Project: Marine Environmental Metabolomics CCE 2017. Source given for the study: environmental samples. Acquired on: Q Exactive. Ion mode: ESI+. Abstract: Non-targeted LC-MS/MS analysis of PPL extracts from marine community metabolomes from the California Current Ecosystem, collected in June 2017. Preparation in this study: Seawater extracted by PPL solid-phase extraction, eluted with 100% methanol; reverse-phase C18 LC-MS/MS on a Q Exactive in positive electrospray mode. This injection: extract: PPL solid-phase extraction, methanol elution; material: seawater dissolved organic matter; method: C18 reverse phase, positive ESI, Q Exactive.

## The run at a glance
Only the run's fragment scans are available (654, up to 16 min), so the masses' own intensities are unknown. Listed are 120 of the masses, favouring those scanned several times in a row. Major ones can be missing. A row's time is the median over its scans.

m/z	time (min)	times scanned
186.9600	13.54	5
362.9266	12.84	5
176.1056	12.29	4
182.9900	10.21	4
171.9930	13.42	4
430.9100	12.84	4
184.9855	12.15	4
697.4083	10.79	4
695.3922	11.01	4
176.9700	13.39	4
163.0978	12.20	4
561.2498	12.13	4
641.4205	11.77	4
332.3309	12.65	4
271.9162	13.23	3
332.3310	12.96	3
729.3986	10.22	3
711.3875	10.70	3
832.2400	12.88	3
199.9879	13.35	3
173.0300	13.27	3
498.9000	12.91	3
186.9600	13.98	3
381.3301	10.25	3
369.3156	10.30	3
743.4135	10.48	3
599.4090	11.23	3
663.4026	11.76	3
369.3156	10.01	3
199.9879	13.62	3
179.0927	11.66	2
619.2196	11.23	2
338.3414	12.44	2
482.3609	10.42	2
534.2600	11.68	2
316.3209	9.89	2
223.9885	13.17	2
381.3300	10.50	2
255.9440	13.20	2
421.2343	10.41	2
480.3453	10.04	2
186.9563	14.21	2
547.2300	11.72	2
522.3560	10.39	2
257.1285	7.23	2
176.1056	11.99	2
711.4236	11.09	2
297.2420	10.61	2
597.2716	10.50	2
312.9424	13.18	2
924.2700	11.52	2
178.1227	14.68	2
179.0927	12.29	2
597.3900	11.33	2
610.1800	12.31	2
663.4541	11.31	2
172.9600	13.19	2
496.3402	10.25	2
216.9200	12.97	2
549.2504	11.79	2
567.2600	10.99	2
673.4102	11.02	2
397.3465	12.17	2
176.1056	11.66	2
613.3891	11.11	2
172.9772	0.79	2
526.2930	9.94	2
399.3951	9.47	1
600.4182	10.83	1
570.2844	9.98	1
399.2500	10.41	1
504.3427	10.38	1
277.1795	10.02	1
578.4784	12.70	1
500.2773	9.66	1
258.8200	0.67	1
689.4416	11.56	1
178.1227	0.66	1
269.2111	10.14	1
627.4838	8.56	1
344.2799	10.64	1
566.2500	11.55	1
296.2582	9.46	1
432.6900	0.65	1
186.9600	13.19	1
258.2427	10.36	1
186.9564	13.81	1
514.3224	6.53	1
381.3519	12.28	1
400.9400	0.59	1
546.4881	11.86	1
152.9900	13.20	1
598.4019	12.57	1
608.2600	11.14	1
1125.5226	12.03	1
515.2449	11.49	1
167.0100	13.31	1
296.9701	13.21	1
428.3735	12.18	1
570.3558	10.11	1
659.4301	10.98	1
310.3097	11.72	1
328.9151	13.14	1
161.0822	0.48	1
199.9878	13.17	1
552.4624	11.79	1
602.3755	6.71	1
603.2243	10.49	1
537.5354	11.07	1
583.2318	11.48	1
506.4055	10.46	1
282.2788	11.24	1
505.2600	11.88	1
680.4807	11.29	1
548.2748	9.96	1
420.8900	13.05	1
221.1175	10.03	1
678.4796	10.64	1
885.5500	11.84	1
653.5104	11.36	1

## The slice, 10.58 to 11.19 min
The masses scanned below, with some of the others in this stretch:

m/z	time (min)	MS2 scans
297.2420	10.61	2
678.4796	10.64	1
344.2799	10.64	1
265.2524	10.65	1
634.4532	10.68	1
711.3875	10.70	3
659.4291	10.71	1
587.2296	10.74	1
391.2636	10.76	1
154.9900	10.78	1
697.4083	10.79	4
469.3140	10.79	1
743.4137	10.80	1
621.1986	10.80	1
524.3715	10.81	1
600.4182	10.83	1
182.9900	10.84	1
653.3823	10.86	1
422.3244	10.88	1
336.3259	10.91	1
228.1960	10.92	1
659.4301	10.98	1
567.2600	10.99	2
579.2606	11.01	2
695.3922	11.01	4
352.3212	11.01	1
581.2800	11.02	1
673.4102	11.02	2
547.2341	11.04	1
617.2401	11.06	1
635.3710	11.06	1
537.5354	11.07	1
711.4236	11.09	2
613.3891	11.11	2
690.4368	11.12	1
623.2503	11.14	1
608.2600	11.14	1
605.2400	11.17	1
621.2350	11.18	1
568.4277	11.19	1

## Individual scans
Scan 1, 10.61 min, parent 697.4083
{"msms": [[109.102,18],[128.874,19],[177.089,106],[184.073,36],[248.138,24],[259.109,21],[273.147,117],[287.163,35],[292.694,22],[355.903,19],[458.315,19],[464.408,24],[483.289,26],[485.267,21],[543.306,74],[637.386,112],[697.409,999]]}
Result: Precursor loses C2H4O2 to 637.386. Fragments with one fitting formula: 109.102 C8H13+.

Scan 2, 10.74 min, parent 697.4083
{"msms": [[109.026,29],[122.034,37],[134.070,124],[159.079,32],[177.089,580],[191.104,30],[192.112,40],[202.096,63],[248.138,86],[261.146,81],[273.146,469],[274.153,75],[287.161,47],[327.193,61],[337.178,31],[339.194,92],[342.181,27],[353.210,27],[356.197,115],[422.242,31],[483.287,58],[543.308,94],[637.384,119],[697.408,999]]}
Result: Ranked ion formulas (unconfirmed): C42H58NaO7+, score 0.19.

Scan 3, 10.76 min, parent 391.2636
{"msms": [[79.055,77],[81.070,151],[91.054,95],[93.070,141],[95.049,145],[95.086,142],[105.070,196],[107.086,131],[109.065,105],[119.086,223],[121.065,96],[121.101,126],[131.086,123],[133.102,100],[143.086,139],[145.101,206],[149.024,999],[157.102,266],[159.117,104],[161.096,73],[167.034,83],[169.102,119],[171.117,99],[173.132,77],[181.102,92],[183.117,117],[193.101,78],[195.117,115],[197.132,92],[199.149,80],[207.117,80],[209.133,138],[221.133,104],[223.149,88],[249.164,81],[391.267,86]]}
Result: Fragments with one fitting formula: 157.102 C12H13+, 145.101 C11H13+, 119.086 C9H11+, 105.070 C8H9+, 81.070 C6H9+. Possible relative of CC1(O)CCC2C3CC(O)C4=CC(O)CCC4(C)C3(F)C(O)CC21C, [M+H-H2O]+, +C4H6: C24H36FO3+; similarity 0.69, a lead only.

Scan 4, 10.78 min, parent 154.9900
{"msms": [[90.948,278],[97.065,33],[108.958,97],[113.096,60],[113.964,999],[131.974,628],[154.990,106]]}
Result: Likely inorganic or metal-containing ion. Estimated probability 0.80.

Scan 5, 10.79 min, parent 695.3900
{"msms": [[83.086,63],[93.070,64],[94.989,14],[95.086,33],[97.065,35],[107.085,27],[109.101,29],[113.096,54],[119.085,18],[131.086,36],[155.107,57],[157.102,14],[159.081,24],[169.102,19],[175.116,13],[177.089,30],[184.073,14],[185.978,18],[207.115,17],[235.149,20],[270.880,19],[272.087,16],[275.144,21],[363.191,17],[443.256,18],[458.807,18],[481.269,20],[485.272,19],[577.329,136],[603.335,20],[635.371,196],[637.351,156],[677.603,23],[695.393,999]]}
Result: Best ion formula, uncertain: C42H56NaO7+. A better scan would help confirm this. Estimated probability 0.67.

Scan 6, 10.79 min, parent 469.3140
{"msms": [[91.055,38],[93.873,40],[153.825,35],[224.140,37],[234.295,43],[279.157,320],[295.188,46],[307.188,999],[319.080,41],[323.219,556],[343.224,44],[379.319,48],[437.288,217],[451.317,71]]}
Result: Precursor loses CH4O to 437.288. Ranked ion formulas (unconfirmed): C24H46NaO7+, score 0.49.

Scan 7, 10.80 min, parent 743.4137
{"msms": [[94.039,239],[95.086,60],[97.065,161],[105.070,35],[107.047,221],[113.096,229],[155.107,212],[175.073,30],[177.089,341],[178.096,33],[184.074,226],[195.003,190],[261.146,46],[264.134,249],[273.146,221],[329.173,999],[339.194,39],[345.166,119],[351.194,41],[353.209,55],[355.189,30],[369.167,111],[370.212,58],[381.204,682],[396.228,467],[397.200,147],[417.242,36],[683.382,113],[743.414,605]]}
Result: Fragments with one fitting formula: 155.107 C9H15O2+, 113.096 C7H13O+, 97.065 C6H9O+, 95.086 C7H11+.

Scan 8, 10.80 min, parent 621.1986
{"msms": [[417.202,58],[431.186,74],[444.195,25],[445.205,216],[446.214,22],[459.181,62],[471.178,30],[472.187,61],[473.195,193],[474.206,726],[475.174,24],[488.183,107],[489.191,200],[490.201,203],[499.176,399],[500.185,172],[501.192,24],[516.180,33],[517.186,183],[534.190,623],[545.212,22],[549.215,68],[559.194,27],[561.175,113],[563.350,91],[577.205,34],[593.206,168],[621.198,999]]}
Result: Ranked ion formulas (unconfirmed): C34H29N4O8+, score 0.09.

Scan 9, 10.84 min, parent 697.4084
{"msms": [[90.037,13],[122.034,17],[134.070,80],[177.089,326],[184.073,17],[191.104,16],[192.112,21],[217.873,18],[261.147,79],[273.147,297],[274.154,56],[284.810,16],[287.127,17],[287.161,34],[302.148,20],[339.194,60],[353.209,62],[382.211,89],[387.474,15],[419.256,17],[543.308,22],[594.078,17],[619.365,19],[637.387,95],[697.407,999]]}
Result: Precursor loses C2H4O2 to 637.387. Ranked ion formulas (unconfirmed): C42H58NaO7+, score 0.15.

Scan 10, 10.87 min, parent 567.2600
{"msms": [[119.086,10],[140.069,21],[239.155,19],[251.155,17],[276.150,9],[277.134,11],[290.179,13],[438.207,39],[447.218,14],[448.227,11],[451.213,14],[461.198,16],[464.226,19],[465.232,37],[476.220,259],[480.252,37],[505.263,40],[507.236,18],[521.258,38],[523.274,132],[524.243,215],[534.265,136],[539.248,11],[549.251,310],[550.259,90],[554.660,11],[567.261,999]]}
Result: Fragments: 549.251 C33H33N4O4+, 476.220 C27H30N3O5+, 438.207 C29H28NO3+, 239.155 C16H19N2+. Ion C33H35N4O5+, likely [M+H]+ of C33H34N4O5; structure open. Estimated probability 0.86. Class: Tetrapyrroles and derivatives.

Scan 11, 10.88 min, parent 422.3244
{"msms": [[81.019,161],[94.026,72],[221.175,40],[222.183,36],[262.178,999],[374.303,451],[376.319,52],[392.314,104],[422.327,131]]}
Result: Composition C23H45NNaO4+; not identified further. Estimated probability 0.92. Class: Fatty Acyls. Another ion of the same compound would help confirm this.

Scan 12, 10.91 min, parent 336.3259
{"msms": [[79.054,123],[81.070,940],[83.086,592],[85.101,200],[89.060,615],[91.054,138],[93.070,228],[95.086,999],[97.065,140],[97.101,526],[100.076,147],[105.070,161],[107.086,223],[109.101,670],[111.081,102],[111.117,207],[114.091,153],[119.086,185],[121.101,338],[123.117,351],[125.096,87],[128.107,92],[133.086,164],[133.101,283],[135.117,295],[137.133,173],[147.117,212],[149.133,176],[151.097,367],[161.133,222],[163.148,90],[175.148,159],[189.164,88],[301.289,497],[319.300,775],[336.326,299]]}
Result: Assigned product ions: 319.300 C22H39O+, 109.101 C8H13+, 95.086 C7H11+, 81.070 C6H9+. Composition C22H42NO+; not identified further. Estimated probability 0.99.

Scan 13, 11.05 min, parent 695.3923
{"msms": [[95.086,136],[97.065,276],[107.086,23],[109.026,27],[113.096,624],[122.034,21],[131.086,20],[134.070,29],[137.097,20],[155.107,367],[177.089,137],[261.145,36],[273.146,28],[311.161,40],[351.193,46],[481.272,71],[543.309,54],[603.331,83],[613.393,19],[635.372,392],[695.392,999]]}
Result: Precursor loses C2H4O2 to 635.372. Peaks explained: 481.272 C31H38NaO3+, 177.089 C9H14NaO2+, 155.107 C9H15O2+, 113.096 C7H13O+, 97.065 C6H9O+, 95.086 C7H11+. Ion C42H56NaO7+, likely [M+Na]+ of C42H56O7; structure open. Estimated probability 0.82.

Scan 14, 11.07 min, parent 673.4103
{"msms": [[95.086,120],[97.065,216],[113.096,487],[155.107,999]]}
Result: Appears at about the same time as scan 13, and together they fit one molecule, C42H56O7, as [M+Na]+ there and [M+H]+ here. So this ion is probably C42H57O7+.

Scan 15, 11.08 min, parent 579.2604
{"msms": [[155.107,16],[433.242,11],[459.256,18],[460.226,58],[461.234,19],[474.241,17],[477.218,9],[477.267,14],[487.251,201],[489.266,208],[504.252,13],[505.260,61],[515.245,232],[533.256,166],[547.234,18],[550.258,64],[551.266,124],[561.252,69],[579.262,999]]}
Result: Precursor loses CO to 551.266, CH2O2 to 533.256, CH2O2 + H2O to 515.245, C2H2O3 to 505.260. Best ion formula, uncertain: C34H35N4O5+. Another ion of the same compound would help confirm this. Estimated probability 0.61.

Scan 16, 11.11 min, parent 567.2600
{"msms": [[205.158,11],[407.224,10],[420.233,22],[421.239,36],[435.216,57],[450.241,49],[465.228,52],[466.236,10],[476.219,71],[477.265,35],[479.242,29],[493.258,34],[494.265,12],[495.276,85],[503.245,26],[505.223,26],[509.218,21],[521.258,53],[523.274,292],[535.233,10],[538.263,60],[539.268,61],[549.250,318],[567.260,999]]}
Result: Fragments: 549.250 C33H33N4O4+, 539.268 C32H35N4O4+, 495.276 C31H35N4O2+, 476.219 C27H30N3O5+, 465.228 C29H29N4O2+, 435.216 C27H31O5+. Ion C33H35N4O5+, likely [M+H]+ of C33H34N4O5; structure open. Estimated probability 0.96. Class: Tetrapyrroles and derivatives.
Structure candidates for C33H34N4O5 [M+H]+, most likely first:
- C=Cc1c2[nH]c(c1C)C=C1NC(=C3c4[nH]c(c(C)c4C(=O)C3C(=O)O)C=c3[nH]c(c(C)c3C)=C2)C(CCC(=O)O)C1C: 8%
- C=CC1=c2cc(C)c([nH]2)=Cc2[nH]c(c(CCC(=O)O)c2C)C=c2[nH]c(c(C)c2CCC(=O)O)=C(C=O)c2cc(C)c1[nH]2: 4%
- other: 88%

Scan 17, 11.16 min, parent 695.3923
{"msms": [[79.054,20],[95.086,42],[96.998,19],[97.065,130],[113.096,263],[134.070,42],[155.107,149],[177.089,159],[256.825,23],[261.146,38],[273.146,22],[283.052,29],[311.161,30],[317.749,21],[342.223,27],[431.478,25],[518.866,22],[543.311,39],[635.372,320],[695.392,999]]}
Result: Precursor loses C2H4O2 to 635.372. Fragments: 543.311 C35H43O5+, 177.089 C9H14NaO2+, 155.107 C9H15O2+, 113.096 C7H13O+, 97.065 C6H9O+, 95.086 C7H11+. Ion C42H56NaO7+, likely [M+Na]+ of C42H56O7; structure open. Estimated probability 0.80.

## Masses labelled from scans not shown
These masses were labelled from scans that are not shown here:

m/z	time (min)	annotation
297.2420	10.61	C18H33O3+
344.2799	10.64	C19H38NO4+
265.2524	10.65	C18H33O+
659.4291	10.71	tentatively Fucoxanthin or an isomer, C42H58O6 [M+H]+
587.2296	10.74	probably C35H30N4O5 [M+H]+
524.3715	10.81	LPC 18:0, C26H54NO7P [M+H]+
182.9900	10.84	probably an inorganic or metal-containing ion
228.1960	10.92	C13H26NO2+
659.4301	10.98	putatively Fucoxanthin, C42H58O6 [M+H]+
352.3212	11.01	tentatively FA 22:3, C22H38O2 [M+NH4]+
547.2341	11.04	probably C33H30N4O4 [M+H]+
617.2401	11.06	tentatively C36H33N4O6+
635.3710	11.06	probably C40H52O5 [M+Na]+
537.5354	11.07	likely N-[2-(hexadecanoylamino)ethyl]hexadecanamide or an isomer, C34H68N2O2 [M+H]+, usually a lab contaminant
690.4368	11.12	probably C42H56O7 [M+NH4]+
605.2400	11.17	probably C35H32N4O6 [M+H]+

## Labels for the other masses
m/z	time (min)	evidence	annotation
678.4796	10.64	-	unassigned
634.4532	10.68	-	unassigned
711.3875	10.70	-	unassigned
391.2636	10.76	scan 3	unassigned
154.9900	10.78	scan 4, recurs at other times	probably an inorganic or metal-containing ion (perhaps background, or a peak's tail)
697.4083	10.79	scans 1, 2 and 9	unassigned
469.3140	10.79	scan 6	unassigned
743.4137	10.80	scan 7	unassigned
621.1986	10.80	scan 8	unassigned
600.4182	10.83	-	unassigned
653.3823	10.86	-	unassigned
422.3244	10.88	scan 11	probably C23H45NNaO4+
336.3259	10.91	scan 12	C22H42NO+
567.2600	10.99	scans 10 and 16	probably C33H34N4O5 [M+H]+
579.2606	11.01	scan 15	tentatively C34H35N4O5+
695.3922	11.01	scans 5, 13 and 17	probably C42H56O7 [M+Na]+
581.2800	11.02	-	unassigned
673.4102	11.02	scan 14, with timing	probably [M+H]+ of the molecule that gives 695.3922 (C42H56O7)
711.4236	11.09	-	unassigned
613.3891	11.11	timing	probably [M+H]+ of the molecule that gives 635.3710 (C40H52O5)
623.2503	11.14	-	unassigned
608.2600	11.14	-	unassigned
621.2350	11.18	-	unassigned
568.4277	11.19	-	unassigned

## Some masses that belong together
- At 11.01 min, 2 masses probably come from one molecule, C42H56O7: 695.3922 [M+Na]+ and 673.4102 [M+H]+.
- At 11.06 min, 2 masses probably come from one molecule, C40H52O5: 635.3710 [M+Na]+ and 613.3891 [M+H]+.